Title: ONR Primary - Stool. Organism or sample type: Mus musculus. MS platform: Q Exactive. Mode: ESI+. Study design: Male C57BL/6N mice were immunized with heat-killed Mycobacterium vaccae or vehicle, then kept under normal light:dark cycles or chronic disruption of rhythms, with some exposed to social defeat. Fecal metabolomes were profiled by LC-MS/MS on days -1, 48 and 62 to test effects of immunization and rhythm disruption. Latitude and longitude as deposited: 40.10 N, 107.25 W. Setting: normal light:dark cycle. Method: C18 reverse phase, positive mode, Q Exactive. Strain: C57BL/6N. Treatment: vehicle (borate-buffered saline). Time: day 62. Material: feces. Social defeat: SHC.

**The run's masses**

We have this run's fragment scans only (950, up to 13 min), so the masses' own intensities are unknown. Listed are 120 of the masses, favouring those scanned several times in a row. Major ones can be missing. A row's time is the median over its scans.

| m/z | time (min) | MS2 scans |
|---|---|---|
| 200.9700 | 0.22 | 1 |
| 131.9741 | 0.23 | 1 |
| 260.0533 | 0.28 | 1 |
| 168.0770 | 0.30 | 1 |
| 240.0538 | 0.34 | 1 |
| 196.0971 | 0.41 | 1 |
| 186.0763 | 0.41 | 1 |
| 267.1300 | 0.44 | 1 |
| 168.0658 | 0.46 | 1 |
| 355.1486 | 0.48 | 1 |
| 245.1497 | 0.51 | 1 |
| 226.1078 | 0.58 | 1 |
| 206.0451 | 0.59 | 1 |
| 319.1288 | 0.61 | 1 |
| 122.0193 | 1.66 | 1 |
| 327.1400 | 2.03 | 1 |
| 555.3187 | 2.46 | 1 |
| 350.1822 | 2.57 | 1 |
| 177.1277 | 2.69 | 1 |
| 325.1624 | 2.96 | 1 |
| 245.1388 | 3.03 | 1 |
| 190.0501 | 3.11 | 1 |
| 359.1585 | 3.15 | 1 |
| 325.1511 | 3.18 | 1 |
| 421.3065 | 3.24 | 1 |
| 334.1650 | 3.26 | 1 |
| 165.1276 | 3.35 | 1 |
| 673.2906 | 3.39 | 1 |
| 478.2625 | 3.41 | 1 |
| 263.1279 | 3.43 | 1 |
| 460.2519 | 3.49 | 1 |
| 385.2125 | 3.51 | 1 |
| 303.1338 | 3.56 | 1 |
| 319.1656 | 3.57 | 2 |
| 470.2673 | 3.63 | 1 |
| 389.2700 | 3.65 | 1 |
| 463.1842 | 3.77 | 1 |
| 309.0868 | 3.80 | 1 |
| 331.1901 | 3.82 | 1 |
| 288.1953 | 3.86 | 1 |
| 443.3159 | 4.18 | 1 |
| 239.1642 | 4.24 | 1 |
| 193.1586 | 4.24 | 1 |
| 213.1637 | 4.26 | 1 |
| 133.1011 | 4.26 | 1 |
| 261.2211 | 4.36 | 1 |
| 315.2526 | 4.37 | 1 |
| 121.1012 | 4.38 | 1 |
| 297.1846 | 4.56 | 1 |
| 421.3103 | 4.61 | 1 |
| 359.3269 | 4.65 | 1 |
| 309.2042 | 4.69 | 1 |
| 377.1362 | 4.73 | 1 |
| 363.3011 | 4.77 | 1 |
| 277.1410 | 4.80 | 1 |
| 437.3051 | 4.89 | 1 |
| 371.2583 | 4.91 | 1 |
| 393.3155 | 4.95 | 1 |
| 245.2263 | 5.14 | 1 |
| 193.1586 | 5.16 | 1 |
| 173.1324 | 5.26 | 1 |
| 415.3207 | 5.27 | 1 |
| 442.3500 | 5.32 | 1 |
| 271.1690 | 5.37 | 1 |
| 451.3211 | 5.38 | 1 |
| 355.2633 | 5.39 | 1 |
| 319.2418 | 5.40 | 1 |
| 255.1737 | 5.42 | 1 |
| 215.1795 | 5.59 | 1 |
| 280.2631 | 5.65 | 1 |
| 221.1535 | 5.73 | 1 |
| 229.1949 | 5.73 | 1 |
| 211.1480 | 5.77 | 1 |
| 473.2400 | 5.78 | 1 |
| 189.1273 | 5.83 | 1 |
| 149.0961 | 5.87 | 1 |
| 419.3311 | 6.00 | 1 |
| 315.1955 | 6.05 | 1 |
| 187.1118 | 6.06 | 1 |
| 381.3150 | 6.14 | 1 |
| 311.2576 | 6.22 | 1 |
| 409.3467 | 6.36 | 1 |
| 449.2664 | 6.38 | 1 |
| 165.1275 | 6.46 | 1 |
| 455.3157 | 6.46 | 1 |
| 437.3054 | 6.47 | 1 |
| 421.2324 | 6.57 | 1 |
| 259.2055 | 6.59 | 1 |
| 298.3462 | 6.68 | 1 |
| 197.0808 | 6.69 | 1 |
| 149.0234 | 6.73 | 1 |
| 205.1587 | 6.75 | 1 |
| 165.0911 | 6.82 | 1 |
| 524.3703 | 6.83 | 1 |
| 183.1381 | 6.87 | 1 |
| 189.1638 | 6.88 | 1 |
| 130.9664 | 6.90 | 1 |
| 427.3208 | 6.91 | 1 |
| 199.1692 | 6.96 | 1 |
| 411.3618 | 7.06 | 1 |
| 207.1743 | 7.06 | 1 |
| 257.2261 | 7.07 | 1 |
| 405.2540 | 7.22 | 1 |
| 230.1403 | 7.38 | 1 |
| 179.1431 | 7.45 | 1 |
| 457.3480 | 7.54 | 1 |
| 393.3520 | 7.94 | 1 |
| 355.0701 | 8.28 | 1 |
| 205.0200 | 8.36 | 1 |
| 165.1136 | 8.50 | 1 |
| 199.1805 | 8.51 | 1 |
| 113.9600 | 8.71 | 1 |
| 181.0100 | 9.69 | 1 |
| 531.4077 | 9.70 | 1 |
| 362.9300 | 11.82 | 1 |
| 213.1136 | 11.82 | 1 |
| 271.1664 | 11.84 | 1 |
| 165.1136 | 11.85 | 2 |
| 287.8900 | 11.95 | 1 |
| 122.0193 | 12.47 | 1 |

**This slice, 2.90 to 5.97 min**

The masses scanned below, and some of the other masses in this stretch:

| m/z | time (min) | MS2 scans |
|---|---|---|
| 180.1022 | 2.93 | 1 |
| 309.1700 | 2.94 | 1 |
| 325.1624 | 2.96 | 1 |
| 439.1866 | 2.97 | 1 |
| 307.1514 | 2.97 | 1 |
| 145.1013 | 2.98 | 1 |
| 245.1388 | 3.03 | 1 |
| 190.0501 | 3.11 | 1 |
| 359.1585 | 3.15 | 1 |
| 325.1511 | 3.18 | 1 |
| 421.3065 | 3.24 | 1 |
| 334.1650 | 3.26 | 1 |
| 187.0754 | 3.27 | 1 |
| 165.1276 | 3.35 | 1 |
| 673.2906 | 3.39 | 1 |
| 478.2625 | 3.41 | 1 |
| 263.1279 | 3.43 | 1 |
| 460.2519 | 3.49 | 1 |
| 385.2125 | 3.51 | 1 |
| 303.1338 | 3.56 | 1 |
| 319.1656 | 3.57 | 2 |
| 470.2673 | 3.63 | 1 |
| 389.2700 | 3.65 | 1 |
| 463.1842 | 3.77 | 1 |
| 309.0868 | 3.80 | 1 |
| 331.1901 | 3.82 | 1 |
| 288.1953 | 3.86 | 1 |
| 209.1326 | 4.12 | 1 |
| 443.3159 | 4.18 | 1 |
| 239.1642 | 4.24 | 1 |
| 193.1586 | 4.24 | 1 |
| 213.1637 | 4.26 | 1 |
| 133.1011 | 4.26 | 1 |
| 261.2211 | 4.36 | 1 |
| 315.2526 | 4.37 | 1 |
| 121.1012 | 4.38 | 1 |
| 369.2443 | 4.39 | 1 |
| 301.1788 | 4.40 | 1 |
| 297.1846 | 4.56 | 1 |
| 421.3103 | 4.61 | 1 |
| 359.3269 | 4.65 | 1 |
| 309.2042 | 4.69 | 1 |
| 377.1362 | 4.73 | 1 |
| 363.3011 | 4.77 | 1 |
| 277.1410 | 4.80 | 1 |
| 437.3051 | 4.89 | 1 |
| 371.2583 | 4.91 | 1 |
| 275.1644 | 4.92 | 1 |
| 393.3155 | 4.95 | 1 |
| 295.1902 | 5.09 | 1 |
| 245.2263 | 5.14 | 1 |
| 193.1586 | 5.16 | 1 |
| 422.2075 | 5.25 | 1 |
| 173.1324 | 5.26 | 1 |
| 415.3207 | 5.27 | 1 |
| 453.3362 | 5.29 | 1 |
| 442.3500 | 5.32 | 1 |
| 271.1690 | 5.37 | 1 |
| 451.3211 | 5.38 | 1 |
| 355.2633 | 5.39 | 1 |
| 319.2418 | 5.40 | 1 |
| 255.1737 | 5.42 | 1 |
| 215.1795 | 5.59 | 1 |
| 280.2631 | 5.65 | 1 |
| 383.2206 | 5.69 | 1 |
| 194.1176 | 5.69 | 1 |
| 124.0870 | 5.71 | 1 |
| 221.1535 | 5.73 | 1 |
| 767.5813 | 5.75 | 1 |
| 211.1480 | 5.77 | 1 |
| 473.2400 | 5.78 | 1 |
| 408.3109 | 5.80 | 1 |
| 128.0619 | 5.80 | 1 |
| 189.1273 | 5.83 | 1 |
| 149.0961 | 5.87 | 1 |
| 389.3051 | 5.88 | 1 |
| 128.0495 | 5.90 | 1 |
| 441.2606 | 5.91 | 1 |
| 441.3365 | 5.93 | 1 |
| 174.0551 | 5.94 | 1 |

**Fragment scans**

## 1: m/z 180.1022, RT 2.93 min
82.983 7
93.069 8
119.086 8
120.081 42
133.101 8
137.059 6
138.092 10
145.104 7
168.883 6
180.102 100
Mass differences fit C2H2O to 138.092, C2H4O2 to 120.081. Tentative formulas, best first: C10H14NO2+, score 0.56. Top candidate: [M+H]+ of C10H13NO2. If C10H14NO2+: assigned product ions: 138.092 C8H12NO+, 137.059 C8H9O2+, 120.081 C8H10N+, 119.086 C9H11+, 93.069 C7H9+.

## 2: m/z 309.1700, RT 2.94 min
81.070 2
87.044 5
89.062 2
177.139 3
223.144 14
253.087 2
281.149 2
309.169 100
By mass alone: 87.044 C4H7O2+, 81.070 C6H9+.

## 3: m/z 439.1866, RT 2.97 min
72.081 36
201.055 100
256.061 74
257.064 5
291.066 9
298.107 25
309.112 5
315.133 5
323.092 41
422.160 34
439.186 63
Ion C24H27N2O6+, likely [M+H]+ of C24H26N2O6; structure open. (p = 0.87).
Peak formulas, by exact mass:
439.186: C24H27N2O6+ precursor
422.160: C24H24NO6+
323.092: C19H15O5+
309.112: C19H17O4+
298.107: C17H16NO4+
291.066: C18H11O4+
256.061: C14H10NO4+
201.055: C12H9O3+
72.081: C4H10N+

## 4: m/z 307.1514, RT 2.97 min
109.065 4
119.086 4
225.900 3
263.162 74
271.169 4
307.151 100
Composition C15H24NaO5+; not identified further. (p = 0.94).
Peak formulas, by exact mass:
307.151: C15H24NaO5+ precursor
263.162: C14H24NaO3+
119.086: C9H11+
109.065: C7H9O+

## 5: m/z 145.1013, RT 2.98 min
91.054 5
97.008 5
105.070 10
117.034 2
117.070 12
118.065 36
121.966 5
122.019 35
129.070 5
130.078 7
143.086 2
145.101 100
Composition C11H13+; not identified further. A better scan would help confirm this.

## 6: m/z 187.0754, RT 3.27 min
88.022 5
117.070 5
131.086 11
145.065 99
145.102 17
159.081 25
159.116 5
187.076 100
Composition C12H11O2+; not identified further. (p = 0.99).
Peak formulas, by exact mass:
187.076: C12H11O2+ precursor
159.081: C11H11O+
145.065: C10H9O+
131.086: C10H11+
117.070: C9H9+

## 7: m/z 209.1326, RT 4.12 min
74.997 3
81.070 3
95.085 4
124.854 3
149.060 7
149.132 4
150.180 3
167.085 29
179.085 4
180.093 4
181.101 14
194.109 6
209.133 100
Composition C16H17+; not identified further. (p = 0.99).
Peak formulas, by exact mass:
209.133: C16H17+ precursor
194.109: C15H14+•
181.101: C14H13+
180.093: C14H12+•
167.085: C13H11+
95.085: C7H11+
81.070: C6H9+

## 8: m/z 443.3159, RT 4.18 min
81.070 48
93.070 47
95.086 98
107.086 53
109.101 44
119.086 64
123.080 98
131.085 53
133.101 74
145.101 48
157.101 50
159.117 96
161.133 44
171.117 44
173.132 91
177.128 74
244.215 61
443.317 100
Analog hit: a known compound | CC1(C(=O)O)CCC2(C)CCC3(C)C(=C2C1)CC(=O)C1C2(C)CCC(=O)C(C)(C)C2CCC13C | [M+H]+ | delta -26.0157 | -C2H2. Ion C28H43O4+, neutral C28H42O4. The scaffold is a hypothesis.
Peak formulas, by exact mass:
443.317: C28H43O4+ precursor
177.128: C12H17O+
173.132: C13H17+
171.117: C13H15+
161.133: C12H17+
159.117: C12H15+
157.101: C12H13+
145.101: C11H13+
133.101: C10H13+
131.085: C10H11+
123.080: C8H11O+
119.086: C9H11+
109.101: C8H13+
107.086: C8H11+
95.086: C7H11+
93.070: C7H9+
81.070: C6H9+

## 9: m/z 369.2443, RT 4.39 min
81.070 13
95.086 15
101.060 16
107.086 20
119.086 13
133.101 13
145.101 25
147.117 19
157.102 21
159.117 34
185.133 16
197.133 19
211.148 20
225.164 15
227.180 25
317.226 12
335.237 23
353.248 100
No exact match. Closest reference: a known compound, CC(C=CC(=O)O)C1CCC2C3C(=O)CC4CC(O)CCC4(C)C3CCC12C ([M+H-H2O]+ 371.2581), shifted by -2.0157 (-H2). Ion formula C24H33O3+. The scaffold is a hypothesis.
Peak formulas, by exact mass:
227.180: C17H23+
225.164: C17H21+
211.148: C16H19+
197.133: C15H17+
185.133: C14H17+
159.117: C12H15+
157.102: C12H13+
147.117: C11H15+
145.101: C11H13+
133.101: C10H13+
119.086: C9H11+
107.086: C8H11+

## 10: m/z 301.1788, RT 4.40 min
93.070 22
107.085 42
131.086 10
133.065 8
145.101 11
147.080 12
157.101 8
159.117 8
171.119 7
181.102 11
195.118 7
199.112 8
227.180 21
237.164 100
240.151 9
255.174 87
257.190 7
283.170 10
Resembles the [M+H-H2O]+ spectrum of 7-hydroxy-1,4a-dimethyl-9-oxo-7-propan-2-yl-2,3,4,4b,5,6,10,10a-octahydrophenanthrene-1-carboxylic acid (CC(C)C1(O)C=C2C(=O)CC3C(C)(C(=O)O)CCCC3(C)C2CC1, m/z 317.2111); the precursor differs by -CH4. That gives C19H25O3+. The formula is firmer than the structure.
Peak formulas, by exact mass:
283.170: C19H23O2+
255.174: C18H23O+
237.164: C18H21+
227.180: C17H23+
199.112: C14H15O+
195.118: C15H15+
181.102: C14H13+
159.117: C12H15+
157.101: C12H13+
147.080: C10H11O+
145.101: C11H13+
133.065: C9H9O+
131.086: C10H11+
107.085: C8H11+
93.070: C7H9+

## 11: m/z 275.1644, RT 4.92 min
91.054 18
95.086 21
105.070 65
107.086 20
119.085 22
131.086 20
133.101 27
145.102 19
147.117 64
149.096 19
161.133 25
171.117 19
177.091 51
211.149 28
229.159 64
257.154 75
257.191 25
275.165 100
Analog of Alloalantolactone (C=C1C(=O)OC2CC3(C)CCCC(C)=C3CC12); mass difference +42.0106, +C2H2O. Formula C17H22O3, [M+H]+. The scaffold is a hypothesis.
Peak formulas, by exact mass:
275.165: C17H23O3+ precursor
257.154: C17H21O2+
229.159: C16H21O+
177.091: C11H13O2+
161.133: C12H17+
149.096: C10H13O+
147.117: C11H15+
145.102: C11H13+
133.101: C10H13+
131.086: C10H11+
119.085: C9H11+
107.086: C8H11+
105.070: C8H9+
95.086: C7H11+
91.054: C7H7+

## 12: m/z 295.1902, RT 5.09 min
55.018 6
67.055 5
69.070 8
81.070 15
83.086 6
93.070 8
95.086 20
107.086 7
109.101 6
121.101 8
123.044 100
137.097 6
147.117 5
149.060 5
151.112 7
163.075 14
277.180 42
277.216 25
Composition C17H27O4+; not identified further. (p = 1.00).
Peak formulas, by exact mass:
277.180: C17H25O3+
163.075: C10H11O2+
151.112: C10H15O+
149.060: C9H9O2+
147.117: C11H15+
137.097: C9H13O+
123.044: C7H7O2+
121.101: C9H13+
109.101: C8H13+
107.086: C8H11+
95.086: C7H11+
93.070: C7H9+
83.086: C6H11+
81.070: C6H9+
69.070: C5H9+
67.055: C5H7+
55.018: C3H3O+

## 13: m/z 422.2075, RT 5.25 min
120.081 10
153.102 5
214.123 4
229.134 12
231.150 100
Best ion formula, uncertain: C24H28N3O4+. (p = 0.66).
Peak formulas, by exact mass:
231.150: C14H19N2O+
229.134: C14H17N2O+
214.123: C14H16NO+
153.102: C8H13N2O+
120.081: C8H10N+

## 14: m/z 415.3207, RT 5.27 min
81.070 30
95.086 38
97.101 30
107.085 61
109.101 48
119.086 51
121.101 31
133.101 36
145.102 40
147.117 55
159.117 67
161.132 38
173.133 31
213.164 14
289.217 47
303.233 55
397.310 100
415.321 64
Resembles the [M+H-2H2O]+ spectrum of Latimerol (CC(CCCC(CO)CO)C1CCC2C3C(O)CC4CC(O)CCC4(C)C3CC(O)C12C, m/z 417.3363); the precursor differs by -H2. Ion formula C27H43O3+. The scaffold is a hypothesis.
Peak formulas, by exact mass:
415.321: C27H43O3+ precursor
397.310: C27H41O2+
303.233: C20H31O2+
289.217: C19H29O2+
213.164: C16H21+
173.133: C13H17+
161.132: C12H17+
159.117: C12H15+
147.117: C11H15+
145.102: C11H13+
133.101: C10H13+
121.101: C9H13+
119.086: C9H11+
109.101: C8H13+
107.085: C8H11+
95.086: C7H11+

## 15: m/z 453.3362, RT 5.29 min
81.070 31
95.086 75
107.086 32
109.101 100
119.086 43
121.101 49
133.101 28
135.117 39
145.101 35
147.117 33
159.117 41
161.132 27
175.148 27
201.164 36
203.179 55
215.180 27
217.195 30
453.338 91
Composition C30H45O3+; not identified further. (p = 1.00).
Peak formulas, by exact mass:
453.338: C30H45O3+ precursor
217.195: C16H25+
215.180: C16H23+
203.179: C15H23+
201.164: C15H21+
175.148: C13H19+
161.132: C12H17+
159.117: C12H15+
147.117: C11H15+
145.101: C11H13+
135.117: C10H15+
133.101: C10H13+
121.101: C9H13+
119.086: C9H11+
109.101: C8H13+
107.086: C8H11+
95.086: C7H11+
81.070: C6H9+

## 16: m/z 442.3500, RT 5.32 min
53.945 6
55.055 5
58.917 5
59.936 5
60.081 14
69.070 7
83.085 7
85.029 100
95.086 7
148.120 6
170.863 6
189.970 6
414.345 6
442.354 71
Probably CAR 18:1;O, C25H47NO5, as [M+H]+. (p = 0.90).
Peak formulas, by exact mass:
442.354: C25H48NO5+ precursor
95.086: C7H11+
85.029: C4H5O2+
83.085: C6H11+
69.070: C5H9+
60.081: C3H10N+
55.055: C4H7+

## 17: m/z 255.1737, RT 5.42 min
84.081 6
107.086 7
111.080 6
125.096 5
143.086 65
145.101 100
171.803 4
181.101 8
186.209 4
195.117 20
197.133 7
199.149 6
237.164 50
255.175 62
Best ion formula, uncertain: C18H23O+. (p = 0.50).
Peak formulas, by exact mass:
255.175: C18H23O+ precursor
237.164: C18H21+
199.149: C15H19+
197.133: C15H17+
195.117: C15H15+
181.101: C14H13+
145.101: C11H13+
143.086: C11H11+
125.096: C8H13O+
111.080: C7H11O+
107.086: C8H11+

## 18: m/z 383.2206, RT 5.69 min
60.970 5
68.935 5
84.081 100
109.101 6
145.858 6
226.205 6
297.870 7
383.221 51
By mass alone: 109.101 C8H13+, 84.081 C5H10N+.

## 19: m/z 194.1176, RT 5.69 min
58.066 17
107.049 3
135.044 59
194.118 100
Tentatively (4-carboxyphenyl)methyl-trimethylazanium, C[N+](C)(C)Cc1ccc(C(=O)O)cc1 (C11H16NO2, [M]+). (p = 0.58).
Ranked candidates for C11H16NO2 [M]+:
58% (4-carboxyphenyl)methyl-trimethylazanium, C[N+](C)(C)Cc1ccc(C(=O)O)cc1
6% (3-carboxyphenyl)methyl-trimethylazanium, C[N+](C)(C)Cc1cccc(C(=O)O)c1
36% not listed
Peak formulas, by exact mass:
194.118: C11H16NO2+ precursor
135.044: C8H7O2+
107.049: C7H7O+
58.066: C3H8N+

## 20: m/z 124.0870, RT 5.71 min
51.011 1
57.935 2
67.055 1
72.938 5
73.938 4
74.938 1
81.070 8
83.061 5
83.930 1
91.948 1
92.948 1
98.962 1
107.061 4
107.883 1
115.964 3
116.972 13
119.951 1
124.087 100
Composition C6H10N3+; not identified further.

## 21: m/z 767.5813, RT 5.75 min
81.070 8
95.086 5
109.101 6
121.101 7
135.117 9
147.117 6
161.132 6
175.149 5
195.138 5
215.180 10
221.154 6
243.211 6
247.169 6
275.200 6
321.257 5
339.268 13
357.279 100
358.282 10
Tentatively CC(CCC(=O)OC1CCC2(C)C(CCC3C2CC(O)C2(C)C(C(C)CCC(=O)O)CCC32)C1)C1CCC2C3CCC4CC(O)CCC4(C)C3CC(O)C12C or a related isomer (C48H78O7, [M+H]+). (p = 0.51). Likely class: Steroids and steroid derivatives.
Peak formulas, by exact mass:
357.279: C24H37O2+
339.268: C24H35O+
321.257: C24H33+
247.169: C16H23O2+
243.211: C18H27+
221.154: C14H21O2+
215.180: C16H23+
195.138: C12H19O2+
175.149: C13H19+
161.132: C12H17+
147.117: C11H15+
135.117: C10H15+
121.101: C9H13+
109.101: C8H13+
95.086: C7H11+
81.070: C6H9+

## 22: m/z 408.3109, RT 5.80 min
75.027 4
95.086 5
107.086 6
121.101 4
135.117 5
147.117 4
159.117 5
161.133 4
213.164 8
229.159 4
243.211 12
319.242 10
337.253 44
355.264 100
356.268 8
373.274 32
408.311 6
Tentatively 7alpha-hydroxy-3-oxo-5beta-cholan-24-oate, CC(CCC(=O)O)C1CCC2C3C(O)CC4CC(=O)CCC4(C)C3CCC12C or a related isomer (C24H38O4, [M+NH4]+). (p = 0.68). Likely class: Steroids and steroid derivatives.
Peak formulas, by exact mass:
408.311: C24H42NO4+ precursor
373.274: C24H37O3+
355.264: C24H35O2+
337.253: C24H33O+
319.242: C24H31+
243.211: C18H27+
213.164: C16H21+
161.133: C12H17+
159.117: C12H15+
147.117: C11H15+
135.117: C10H15+
121.101: C9H13+
107.086: C8H11+
95.086: C7H11+

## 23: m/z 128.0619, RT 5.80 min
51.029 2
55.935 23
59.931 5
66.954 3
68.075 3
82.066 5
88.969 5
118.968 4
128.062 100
Reads as inorganic or metal-containing ion. (p = 0.80)

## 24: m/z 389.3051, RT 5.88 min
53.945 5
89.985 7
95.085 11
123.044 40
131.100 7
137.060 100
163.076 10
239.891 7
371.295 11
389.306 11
Composition C25H41O3+; not identified further. (p = 0.99).
Peak formulas, by exact mass:
389.306: C25H41O3+ precursor
371.295: C25H39O2+
163.076: C10H11O2+
137.060: C8H9O2+
123.044: C7H7O2+
95.085: C7H11+

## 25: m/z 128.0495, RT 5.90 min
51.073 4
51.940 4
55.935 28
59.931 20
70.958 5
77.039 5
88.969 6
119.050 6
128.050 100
Best ion formula, uncertain: C9H6N+. Another ion of the same compound would help confirm this.

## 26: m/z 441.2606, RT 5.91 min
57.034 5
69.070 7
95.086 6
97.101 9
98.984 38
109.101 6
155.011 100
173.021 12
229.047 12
Tentatively the lipid LPG O-14:1 (C20H41O8P, [M+H]+). (p = 0.63).
Peak formulas, by exact mass:
229.047: C6H14O7P+
173.021: C3H10O6P+
155.011: C3H8O5P+
109.101: C8H13+
98.984: H4O4P+
97.101: C7H13+
95.086: C7H11+
69.070: C5H9+
57.034: C3H5O+

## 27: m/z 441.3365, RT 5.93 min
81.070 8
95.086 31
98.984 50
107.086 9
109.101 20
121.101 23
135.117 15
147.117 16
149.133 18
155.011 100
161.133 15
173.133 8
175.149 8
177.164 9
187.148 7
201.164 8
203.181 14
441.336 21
Composition C29H45O3+; not identified further. A better scan would help confirm this. (p = 0.97).
Ranked candidates for C29H44O3 [M+H]+:
11% Akebonic Acid, C=C1CCC2(C(=O)O)CCC3(C)C(=CCC4C5(C)CCC(O)C(C)(C)C5CCC43C)C2C1
89% not listed
Peak formulas, by exact mass:
441.336: C29H45O3+ precursor
203.181: C15H23+
201.164: C15H21+
187.148: C14H19+
177.164: C13H21+
175.149: C13H19+
173.133: C13H17+
161.133: C12H17+
149.133: C11H17+
147.117: C11H15+
135.117: C10H15+
121.101: C9H13+
109.101: C8H13+
107.086: C8H11+
95.086: C7H11+
81.070: C6H9+

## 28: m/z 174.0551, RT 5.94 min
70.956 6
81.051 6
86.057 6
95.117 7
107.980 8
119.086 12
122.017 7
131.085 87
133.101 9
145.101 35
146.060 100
Ion C10H8NO2+, likely [M+H]+ of C10H7NO2; structure open.

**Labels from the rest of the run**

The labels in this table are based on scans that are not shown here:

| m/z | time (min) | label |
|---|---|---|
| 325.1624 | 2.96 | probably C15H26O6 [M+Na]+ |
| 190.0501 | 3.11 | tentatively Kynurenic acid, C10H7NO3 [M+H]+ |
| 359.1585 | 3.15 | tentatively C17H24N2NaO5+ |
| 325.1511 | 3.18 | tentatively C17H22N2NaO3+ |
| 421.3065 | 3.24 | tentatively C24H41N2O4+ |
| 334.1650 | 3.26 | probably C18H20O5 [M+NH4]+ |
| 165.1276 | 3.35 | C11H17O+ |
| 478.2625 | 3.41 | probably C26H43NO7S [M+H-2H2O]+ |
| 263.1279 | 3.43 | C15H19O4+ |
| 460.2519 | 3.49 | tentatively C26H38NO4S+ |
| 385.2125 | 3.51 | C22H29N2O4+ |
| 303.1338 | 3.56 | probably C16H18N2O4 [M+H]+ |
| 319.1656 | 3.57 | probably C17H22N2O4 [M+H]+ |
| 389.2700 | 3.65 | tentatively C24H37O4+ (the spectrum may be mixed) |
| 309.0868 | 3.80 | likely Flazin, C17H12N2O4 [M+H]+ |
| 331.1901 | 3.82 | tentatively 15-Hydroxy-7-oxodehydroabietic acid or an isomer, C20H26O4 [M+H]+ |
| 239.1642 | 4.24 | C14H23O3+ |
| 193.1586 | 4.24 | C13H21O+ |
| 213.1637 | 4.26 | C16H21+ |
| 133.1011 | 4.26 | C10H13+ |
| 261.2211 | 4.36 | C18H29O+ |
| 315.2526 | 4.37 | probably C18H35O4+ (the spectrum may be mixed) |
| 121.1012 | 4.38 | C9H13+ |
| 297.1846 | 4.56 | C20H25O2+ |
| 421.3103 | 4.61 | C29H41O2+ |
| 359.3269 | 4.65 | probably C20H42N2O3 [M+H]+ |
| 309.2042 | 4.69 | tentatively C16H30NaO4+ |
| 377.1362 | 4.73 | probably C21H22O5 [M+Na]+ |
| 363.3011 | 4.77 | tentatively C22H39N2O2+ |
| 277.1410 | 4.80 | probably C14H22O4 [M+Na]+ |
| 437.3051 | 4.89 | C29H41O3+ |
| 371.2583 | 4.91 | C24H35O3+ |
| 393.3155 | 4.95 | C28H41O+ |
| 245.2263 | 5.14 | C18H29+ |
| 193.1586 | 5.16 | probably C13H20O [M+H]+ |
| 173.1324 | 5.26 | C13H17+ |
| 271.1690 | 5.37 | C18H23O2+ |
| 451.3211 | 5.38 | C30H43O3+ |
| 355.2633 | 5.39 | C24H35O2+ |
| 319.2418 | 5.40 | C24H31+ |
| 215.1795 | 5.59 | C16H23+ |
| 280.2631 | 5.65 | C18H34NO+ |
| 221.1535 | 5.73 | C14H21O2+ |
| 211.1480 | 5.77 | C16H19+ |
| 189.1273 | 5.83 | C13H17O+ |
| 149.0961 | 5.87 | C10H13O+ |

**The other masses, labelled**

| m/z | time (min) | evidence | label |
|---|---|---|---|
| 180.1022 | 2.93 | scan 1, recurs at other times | unknown (perhaps background, or a peak's tail) |
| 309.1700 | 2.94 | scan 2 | unknown |
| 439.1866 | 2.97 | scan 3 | probably C24H26N2O6 [M+H]+ |
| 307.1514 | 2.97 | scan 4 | C15H24NaO5+ |
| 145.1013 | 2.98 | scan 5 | probably C11H13+ |
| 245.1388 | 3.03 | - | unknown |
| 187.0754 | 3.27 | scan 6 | C12H11O2+ |
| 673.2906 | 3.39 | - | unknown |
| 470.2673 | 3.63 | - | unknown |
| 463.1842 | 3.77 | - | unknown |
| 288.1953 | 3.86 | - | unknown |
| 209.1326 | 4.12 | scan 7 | C16H17+ |
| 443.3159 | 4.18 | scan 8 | probably C28H42O4 [M+H]+ |
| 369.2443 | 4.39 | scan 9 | C24H33O3+ |
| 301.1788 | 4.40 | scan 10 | C19H25O3+ |
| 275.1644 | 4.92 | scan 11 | probably C17H22O3 [M+H]+ |
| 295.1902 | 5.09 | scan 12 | C17H27O4+ |
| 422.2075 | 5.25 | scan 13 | tentatively C24H28N3O4+ |
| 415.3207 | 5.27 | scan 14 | C27H43O3+ |
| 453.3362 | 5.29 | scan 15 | C30H45O3+ |
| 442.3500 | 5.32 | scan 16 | likely CAR 18:1;O, C25H47NO5 [M+H]+ |
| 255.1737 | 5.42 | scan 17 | tentatively C18H23O+ |
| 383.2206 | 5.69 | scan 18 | unknown |
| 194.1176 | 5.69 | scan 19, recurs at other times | tentatively (4-carboxyphenyl)methyl-trimethylazanium, C11H16NO2 [M]+, usually a lab contaminant (perhaps background, or a peak's tail) |
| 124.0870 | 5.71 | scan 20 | probably C6H10N3+ |
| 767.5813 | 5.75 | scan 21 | tentatively CC(CCC(=O)OC1CCC2(C)C(CCC3C2CC(O)C2(C)C(C(C)CCC(=O)O)CCC32)C1)C1CCC2C3CCC4CC(O)CCC4(C)C3CC(O)C12C or an isomer, C48H78O7 [M+H]+ |
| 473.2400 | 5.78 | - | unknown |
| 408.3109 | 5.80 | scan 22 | tentatively 7alpha-hydroxy-3-oxo-5beta-cholan-24-oate or an isomer, C24H38O4 [M+NH4]+ |
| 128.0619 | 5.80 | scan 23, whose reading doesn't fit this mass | unknown |
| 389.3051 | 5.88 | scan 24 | C25H41O3+ |
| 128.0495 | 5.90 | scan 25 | tentatively C9H6N+ |
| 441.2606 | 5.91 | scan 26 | tentatively LPG O-14:1, C20H41O8P [M+H]+ |
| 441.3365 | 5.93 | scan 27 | probably C29H45O3+ |
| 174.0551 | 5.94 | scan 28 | probably C10H7NO2 [M+H]+ |